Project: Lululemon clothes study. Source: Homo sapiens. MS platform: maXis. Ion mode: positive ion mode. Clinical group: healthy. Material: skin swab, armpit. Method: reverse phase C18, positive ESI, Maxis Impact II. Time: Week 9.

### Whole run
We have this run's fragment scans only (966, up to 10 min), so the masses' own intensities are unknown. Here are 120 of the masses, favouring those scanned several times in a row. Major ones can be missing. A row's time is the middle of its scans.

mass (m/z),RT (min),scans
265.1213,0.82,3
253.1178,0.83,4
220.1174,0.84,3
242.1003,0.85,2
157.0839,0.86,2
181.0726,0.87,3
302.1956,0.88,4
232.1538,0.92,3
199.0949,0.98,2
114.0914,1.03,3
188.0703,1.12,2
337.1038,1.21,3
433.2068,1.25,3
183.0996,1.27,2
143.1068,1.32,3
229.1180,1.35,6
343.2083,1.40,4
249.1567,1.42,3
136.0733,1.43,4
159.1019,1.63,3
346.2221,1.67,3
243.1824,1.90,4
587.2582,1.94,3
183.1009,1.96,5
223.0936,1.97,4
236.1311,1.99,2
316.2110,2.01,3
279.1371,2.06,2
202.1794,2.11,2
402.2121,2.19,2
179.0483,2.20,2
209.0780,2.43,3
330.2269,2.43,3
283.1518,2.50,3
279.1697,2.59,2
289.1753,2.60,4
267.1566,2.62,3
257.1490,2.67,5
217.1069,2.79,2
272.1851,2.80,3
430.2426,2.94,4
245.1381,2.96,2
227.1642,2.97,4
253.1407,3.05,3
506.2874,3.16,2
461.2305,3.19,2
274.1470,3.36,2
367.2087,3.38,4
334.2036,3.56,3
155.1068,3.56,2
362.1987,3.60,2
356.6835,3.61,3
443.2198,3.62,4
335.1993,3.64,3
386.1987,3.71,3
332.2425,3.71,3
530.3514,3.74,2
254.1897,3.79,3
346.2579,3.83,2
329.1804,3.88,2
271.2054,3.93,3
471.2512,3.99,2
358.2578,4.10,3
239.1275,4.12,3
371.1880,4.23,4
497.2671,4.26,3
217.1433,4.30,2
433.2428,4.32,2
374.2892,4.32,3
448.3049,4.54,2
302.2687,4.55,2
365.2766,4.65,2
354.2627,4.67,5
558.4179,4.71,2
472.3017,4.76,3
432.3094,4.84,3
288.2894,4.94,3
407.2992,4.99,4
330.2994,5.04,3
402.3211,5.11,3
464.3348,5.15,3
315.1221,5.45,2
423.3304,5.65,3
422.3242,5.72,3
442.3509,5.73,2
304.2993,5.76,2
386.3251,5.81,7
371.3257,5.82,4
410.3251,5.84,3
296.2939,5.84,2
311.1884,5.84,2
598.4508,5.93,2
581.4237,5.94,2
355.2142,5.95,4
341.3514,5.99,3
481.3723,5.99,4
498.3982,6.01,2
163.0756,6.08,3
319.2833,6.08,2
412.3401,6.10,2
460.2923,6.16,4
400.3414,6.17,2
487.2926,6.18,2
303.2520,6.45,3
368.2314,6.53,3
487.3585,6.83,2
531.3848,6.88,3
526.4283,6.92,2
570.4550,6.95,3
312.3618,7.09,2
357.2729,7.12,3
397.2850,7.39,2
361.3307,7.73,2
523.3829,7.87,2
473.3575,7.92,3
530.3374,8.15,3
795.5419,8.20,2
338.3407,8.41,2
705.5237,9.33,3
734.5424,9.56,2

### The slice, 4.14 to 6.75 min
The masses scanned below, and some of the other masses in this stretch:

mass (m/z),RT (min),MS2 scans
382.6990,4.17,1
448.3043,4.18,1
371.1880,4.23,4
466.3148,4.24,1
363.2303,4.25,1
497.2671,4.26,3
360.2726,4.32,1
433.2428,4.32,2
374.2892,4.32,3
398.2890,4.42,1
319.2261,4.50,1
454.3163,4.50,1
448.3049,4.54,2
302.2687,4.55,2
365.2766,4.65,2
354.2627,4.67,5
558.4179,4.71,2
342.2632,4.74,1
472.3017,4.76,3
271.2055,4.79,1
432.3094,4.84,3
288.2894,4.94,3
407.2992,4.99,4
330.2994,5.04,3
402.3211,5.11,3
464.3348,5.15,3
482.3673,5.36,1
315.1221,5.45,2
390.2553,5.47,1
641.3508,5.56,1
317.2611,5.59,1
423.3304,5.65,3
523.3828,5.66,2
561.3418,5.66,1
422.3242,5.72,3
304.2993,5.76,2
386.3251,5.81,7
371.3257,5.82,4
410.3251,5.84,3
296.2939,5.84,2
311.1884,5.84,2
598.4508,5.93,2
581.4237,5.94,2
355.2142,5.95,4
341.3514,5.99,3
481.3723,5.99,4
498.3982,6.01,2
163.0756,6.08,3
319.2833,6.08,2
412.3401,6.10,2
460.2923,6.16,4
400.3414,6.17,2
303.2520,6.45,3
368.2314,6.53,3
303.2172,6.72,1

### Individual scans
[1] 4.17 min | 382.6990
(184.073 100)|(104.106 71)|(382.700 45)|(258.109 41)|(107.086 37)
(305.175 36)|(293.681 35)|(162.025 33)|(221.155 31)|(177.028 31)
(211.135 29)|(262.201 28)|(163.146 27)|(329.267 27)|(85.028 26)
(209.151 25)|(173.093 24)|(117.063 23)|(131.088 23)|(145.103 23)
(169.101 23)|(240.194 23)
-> By mass alone: 104.106 C5H14NO+.

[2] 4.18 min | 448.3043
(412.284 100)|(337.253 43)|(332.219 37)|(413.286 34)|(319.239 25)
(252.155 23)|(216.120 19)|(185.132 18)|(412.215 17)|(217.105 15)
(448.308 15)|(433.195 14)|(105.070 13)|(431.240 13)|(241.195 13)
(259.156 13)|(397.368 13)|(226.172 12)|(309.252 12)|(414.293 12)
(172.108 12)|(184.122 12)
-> The ion is C26H42NO5+. Confidence 0.96. Class: Steroids and steroid derivatives.
Structure candidates for C26H43NO6 [M+H-H2O]+, most likely first: CC(CCC(=O)NCC(=O)O)C1CCC2C3CC(O)C4CC(O)CCC4(C)C3CC(O)C12C (0.29); not listed (0.71)
Annotated peaks: 105.070 C8H9+; 185.132 C14H17+; 217.105 C10H17O5+; 241.195 C18H25+; 259.156 C13H23O5+; 319.239 C24H31+; 332.219 C20H30NO3+; 337.253 C24H33O+; 412.284 C26H38NO3+ (2 H2O lost); 448.308 C26H42NO5+ (precursor)

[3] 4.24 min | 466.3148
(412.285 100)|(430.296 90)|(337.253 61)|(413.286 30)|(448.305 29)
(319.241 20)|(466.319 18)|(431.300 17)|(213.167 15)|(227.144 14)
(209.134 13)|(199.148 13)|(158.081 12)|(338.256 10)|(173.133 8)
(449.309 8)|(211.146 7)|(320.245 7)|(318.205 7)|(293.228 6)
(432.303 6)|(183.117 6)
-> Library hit: glycocholic acid; C26H43NO6; [M+H]+; CC(CCC(=O)NCC(=O)O)C1CCC2C3C(O)CC4CC(O)CCC4(C)C3CC(O)C12C.
Annotated peaks: 158.081 C7H12NO3+ (piece *C(C)CCC(=O)NCC(=O)O); 173.133 C13H17+; 183.117 C14H15+; 199.148 C15H19+; 209.134 C16H17+; 211.146 C16H19+; 227.144 C16H19O+; 319.241 C24H31+; 337.253 C24H33O+; 412.285 C26H38NO3+ (3 H2O lost); 430.296 C26H40NO4+ (2 H2O lost); 448.305 C26H42NO5+ (H2O lost); 466.319 C26H44NO6+ (precursor)

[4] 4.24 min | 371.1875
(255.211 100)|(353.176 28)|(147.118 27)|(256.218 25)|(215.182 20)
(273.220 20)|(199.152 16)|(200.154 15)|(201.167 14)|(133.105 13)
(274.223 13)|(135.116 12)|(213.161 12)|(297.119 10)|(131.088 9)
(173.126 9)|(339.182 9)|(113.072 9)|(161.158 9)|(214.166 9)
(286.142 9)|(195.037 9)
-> The ion is C19H31O5S+. Confidence 0.96.
Annotated peaks: 131.088 C7H15S+; 133.105 C7H17S+; 135.116 C10H15+; 147.118 C11H15+; 199.152 C12H23S+; 201.167 C12H25S+; 255.211 C16H31S+; 273.220 C19H29O+ (H2O4S lost); 297.119 C15H21O4S+ (C4H10O lost); 353.176 C19H29O4S+ (H2O lost)

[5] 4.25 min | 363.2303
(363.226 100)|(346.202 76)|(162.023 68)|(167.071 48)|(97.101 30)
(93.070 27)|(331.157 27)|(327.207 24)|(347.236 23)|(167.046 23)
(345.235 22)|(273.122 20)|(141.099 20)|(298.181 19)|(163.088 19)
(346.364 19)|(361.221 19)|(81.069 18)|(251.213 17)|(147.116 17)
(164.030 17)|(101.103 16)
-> Mass differences fit NH3 to 346.202, 2 H2O to 327.207. By mass alone: 97.101 C7H13+. Candidate ion formulas, none certain: C17H35N2O4S+, score 0.19; C20H31N2O4+, score 0.13.

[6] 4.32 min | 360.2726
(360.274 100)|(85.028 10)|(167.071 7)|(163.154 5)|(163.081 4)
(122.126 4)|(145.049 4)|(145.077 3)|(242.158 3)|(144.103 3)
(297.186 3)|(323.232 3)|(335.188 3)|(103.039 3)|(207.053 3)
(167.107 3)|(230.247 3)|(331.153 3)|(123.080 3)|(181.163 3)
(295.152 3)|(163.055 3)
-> [M+H]+ of CAR 12:0;O, C19H37NO5 (rule-based lipid annotation).
Annotated peaks: 85.028 C4H5O2+; 103.039 C4H7O3+; 123.080 C8H11O+; 144.103 C7H14NO2+; 145.049 C6H9O4+; 167.071 C9H11O3+; 167.107 C10H15O2+; 230.247 C14H32NO+; 360.274 C19H38NO5+ (precursor)

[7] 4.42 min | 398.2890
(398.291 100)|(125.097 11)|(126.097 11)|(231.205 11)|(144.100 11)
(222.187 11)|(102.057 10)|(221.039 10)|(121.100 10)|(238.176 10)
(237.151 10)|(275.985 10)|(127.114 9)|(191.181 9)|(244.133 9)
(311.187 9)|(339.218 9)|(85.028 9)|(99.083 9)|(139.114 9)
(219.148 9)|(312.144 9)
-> acylcarnitine; CAR 15:2;O; C22H39NO5; [M+H]+.
Annotated peaks: 85.028 C4H5O2+; 102.057 C4H8NO2+; 121.100 C9H13+; 125.097 C8H13O+; 144.100 C7H14NO2+; 191.181 C14H23+; 222.187 C14H24NO+; 237.151 C14H21O3+; 311.187 C17H27O5+ (C5H13N lost); 339.218 C19H31O5+ (C3H9N lost); 398.291 C22H40NO5+ (precursor)

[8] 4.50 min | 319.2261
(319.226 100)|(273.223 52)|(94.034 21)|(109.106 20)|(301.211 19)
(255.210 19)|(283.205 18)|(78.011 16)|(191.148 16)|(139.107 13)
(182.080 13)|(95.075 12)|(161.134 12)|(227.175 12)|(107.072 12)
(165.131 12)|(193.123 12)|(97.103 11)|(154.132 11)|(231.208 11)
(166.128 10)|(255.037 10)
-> C20H31O3+; most likely C20H30O3 as [M+H]+. No structure assigned.

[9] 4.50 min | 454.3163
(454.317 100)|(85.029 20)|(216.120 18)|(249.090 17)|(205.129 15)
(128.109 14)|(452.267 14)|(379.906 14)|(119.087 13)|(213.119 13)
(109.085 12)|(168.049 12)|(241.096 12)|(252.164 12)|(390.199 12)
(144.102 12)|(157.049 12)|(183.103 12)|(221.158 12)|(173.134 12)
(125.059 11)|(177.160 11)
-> CAR 18:3;O2, C25H43NO6, [M+H]+; acylcarnitine by its class-specific fragments.
Annotated peaks: 85.029 C4H5O2+; 119.087 C9H11+; 125.059 C7H9O2+; 128.109 C7H14NO+; 144.102 C7H14NO2+; 157.049 C7H9O4+; 168.049 C4H10NO6+; 173.134 C13H17+; 183.103 C10H15O3+; 454.317 C25H44NO6+ (precursor)

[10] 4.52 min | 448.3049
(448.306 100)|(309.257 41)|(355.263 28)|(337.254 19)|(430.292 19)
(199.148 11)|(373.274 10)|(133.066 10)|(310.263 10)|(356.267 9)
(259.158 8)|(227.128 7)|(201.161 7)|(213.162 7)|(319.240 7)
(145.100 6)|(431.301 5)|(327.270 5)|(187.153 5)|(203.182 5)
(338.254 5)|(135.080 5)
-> C26H42NO5+; most likely C26H41NO5 as [M+H]+. No structure assigned. Confidence 0.93. Class: Steroids and steroid derivatives.
Structure candidates for C26H41NO5 [M+H]+, most likely first: CC(CCC(=O)NCC(=O)O)C1CCC2C3CCC4CC(O)CCC4(C)C3CC(=O)C12C (in silico) (0.15); 7-oxo-glycolithocholate, CC(CCC(=O)NCC(=O)O)C1CCC2C3C(=O)CC4CC(O)CCC4(C)C3CCC12C (0.03); not listed (0.82)
Annotated peaks: 133.066 C9H9O+; 135.080 C9H11O+; 145.100 C11H13+; 199.148 C15H19+; 203.182 C15H23+; 213.162 C16H21+; 227.128 C12H19O4+; 309.257 C23H33+; 319.240 C24H31+; 327.270 C23H35O+; 337.254 C24H33O+; 355.263 C24H35O2+ (C2H7NO3 lost); 373.274 C24H37O3+ (C2H5NO2 lost); 430.292 C26H40NO4+ (H2O lost); 448.306 C26H42NO5+ (precursor)

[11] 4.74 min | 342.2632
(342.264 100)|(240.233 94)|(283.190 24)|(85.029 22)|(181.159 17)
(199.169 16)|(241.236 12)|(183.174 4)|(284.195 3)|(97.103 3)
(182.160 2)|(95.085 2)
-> The ion is C19H36NO4+. Confidence 1.00.
Annotated peaks: 85.029 C4H5O2+; 181.159 C12H21O+; 199.169 C12H23O2+; 240.233 C15H30NO+; 283.190 C16H27O4+ (C3H9N lost); 342.264 C19H36NO4+ (precursor)

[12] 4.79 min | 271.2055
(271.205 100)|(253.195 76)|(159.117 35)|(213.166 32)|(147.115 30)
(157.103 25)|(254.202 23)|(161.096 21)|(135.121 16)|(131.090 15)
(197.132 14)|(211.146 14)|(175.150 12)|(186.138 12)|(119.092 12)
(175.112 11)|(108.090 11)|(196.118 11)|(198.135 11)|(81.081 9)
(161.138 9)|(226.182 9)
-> The ion is C19H27O+. Confidence 0.97.
Annotated peaks: 147.115 C11H15+; 157.103 C12H13+; 159.117 C12H15+; 161.096 C11H13O+; 175.112 C12H15O+ (C7H12 lost); 197.132 C15H17+ (C4H10O lost); 211.146 C16H19+ (C3H8O lost); 213.166 C16H21+ (C3H6O lost); 253.195 C19H25+ (H2O lost); 271.205 C19H27O+ (precursor)

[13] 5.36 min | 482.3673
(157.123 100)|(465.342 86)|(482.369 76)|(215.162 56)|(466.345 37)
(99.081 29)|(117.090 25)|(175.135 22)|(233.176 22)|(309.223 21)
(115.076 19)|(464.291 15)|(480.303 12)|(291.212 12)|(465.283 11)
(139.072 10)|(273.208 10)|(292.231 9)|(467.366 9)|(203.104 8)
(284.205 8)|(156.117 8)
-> C24H52NO8+; most likely C24H48O8 as [M+NH4]+. No structure assigned. Confidence 0.92.
Structure candidates for C24H48O8 [M+NH4]+, most likely first: CCC(C)(C)C(=O)OCCCOCCCOCCCOCCCOCCCOCCCO (0.10); C=CCOCC(C)OCC(C)OCC(C)OCC(C)OCC(C)OCC(C)OCC(C)O (in silico) (0.09); not listed (0.81)
Annotated peaks: 99.081 C6H11O+; 115.076 C6H11O2+; 117.090 C6H13O2+; 157.123 C9H17O2+; 175.135 C9H19O3+; 215.162 C12H23O3+; 233.176 C12H25O4+; 465.342 C24H49O8+ (NH3 lost); 482.369 C24H52NO8+ (precursor)

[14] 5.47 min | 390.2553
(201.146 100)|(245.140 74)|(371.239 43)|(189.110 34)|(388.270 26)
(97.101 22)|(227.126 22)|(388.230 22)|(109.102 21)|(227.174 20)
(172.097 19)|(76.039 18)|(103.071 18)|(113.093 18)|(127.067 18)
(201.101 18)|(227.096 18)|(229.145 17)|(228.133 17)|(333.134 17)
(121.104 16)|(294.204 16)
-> Best ion formula, uncertain: C20H37O7+. What was isolated is the M+1 isotope of that ion.

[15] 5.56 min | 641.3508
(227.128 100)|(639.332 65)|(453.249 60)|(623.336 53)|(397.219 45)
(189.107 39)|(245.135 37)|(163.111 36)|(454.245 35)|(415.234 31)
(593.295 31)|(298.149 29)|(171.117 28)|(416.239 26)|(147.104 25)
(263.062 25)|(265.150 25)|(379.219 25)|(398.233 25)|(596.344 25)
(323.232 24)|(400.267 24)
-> Level 4: C38H45FN4O4 | [M+H]+.
Annotated peaks: 147.104 C5H12FN4+; 189.107 C13H14F+; 398.233 C24H32NO4+; 593.295 C36H38FN4O3+; 596.344 C37H46N3O4+ (CFN lost); 623.336 C38H44FN4O3+ (H2O lost)

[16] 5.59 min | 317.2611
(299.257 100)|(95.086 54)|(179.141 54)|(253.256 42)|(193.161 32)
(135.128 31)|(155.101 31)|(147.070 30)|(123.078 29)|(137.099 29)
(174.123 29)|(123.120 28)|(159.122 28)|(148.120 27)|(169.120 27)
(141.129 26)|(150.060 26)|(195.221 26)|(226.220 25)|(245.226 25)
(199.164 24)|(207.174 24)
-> By mass alone: 95.086 C7H11+.

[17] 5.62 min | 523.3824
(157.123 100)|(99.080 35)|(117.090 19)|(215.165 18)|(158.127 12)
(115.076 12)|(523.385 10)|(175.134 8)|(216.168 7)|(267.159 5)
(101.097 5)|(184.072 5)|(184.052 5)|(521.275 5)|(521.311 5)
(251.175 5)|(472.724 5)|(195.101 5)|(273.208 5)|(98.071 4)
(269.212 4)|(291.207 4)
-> C27H55O9+; most likely C27H54O9 as [M+H]+. No structure assigned. Confidence 0.91. Class: Organooxygen compounds.
Structure candidates for C27H54O9 [M+H]+, most likely first: C=CCOCC(C)OCC(C)OCC(C)OCC(C)OCC(C)OCC(C)OCC(C)OCC(C)O (in silico) (0.14); C=CCOC(C)COC(C)COC(C)COC(C)COC(C)COC(C)COC(C)COC(C)CO (in silico) (0.04); not listed (0.82)
Annotated peaks: 99.080 C6H11O+; 101.097 C6H13O+; 115.076 C6H11O2+; 117.090 C6H13O2+; 157.123 C9H17O2+; 175.134 C9H19O3+; 195.101 C11H15O3+; 215.165 C12H23O3+; 267.159 C15H23O4+; 269.212 C16H29O3+; 273.208 C15H29O4+; 523.385 C27H55O9+ (precursor)

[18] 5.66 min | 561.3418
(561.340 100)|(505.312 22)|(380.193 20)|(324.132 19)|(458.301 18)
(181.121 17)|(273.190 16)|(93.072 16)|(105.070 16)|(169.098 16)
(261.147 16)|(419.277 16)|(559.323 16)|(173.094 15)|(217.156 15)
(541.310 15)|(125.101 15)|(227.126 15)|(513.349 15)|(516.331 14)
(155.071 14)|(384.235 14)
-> Elutes with scan 17, and together they fit one molecule, C27H54O9, as [M+H]+ there and [M+K]+ here. So this ion is probably C27H54KO9+.

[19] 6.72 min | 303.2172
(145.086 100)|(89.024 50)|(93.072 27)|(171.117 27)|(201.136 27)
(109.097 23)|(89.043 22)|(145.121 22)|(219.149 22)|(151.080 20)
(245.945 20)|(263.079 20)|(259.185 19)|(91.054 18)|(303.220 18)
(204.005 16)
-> [M+H]+ of C16H30O5; best candidate, uncertain: dibutyl 2-butoxybutanedioate, CCCCOC(=O)CC(OCCCC)C(=O)OCCCC. This scan alone may not settle the call. Confidence 0.67.
Structure candidates for C16H30O5 [M+H]+, most likely first: dibutyl 2-butoxybutanedioate, CCCCOC(=O)CC(OCCCC)C(=O)OCCCC (0.67); bis(2-methylpropyl) 2-(2-methylpropoxy)butanedioate, CC(C)COC(=O)CC(OCC(C)C)C(=O)OCC(C)C (0.03); not listed (0.30)
Annotated peaks: 89.024 C3H5O3+; 91.054 C7H7+; 145.086 C7H13O3+; 145.121 C8H17O2+; 171.117 C13H15+; 303.220 C16H31O5+ (precursor)

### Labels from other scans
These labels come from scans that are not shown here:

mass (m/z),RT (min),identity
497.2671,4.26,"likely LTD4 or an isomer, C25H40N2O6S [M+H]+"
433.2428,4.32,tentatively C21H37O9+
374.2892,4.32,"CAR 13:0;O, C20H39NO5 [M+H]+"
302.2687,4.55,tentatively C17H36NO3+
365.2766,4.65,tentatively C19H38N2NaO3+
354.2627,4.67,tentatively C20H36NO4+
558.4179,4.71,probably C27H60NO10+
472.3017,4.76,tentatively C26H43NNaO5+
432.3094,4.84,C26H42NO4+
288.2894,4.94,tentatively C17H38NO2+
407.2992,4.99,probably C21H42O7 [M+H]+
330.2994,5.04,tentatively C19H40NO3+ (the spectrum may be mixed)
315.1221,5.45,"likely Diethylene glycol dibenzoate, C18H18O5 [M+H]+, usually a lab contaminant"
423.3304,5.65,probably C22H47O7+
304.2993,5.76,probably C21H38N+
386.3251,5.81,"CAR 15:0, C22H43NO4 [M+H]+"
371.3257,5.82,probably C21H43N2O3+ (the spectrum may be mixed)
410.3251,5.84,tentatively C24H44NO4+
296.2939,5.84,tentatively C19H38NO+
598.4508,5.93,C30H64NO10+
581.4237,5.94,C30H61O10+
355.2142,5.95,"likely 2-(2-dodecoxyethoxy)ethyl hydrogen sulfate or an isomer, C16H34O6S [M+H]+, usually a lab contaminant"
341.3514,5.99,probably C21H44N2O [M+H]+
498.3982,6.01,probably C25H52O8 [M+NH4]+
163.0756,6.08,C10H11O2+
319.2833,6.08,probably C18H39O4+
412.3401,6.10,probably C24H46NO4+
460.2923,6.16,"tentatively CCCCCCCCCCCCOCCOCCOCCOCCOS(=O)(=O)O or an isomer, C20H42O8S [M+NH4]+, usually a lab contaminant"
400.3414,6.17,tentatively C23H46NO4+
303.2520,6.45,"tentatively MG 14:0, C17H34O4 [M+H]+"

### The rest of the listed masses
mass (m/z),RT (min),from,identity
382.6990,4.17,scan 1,not assigned
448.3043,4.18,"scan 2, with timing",probably [M+H-H2O]+ of the molecule that gives 466.3148 (putatively glycocholic acid)
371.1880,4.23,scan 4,C19H31O5S+
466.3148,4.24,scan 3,"putatively glycocholic acid, C26H43NO6 [M+H]+"
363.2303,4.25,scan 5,not assigned
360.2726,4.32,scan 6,"CAR 12:0;O, C19H37NO5 [M+H]+"
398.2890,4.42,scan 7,"CAR 15:2;O, C22H39NO5 [M+H]+"
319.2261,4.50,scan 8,probably C20H30O3 [M+H]+
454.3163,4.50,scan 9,"CAR 18:3;O2, C25H43NO6 [M+H]+"
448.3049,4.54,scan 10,probably C26H41NO5 [M+H]+
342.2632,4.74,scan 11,C19H36NO4+
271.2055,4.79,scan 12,C19H27O+
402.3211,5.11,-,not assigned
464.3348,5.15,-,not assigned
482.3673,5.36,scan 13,probably C24H48O8 [M+NH4]+
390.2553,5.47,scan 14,perhaps an isotope peak of C20H37O7+
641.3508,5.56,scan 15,probably C38H45FN4O4 [M+H]+
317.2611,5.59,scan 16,not assigned
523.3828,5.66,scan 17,probably C27H54O9 [M+H]+
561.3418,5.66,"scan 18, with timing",probably [M+K]+ of the molecule that gives 523.3828 (C27H54O9)
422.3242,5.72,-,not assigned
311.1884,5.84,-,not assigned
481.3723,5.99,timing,probably [M+H]+ of the molecule that gives 498.3982 (C25H52O8)
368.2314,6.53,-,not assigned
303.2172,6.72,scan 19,"tentatively dibutyl 2-butoxybutanedioate, C16H30O5 [M+H]+, usually a lab contaminant"

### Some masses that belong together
- At 4.24 min, 2 masses probably come from one molecule, putatively glycocholic acid (C26H43NO6): 466.3148 [M+H]+ and 448.3043 [M+H-H2O]+.
- At 5.66 min, 2 masses probably come from one molecule, C27H54O9: 523.3828 [M+H]+ and 561.3418 [M+K]+.
- At 6.01 min, 2 masses probably come from one molecule, C25H52O8: 498.3982 [M+NH4]+ and 481.3723 [M+H]+.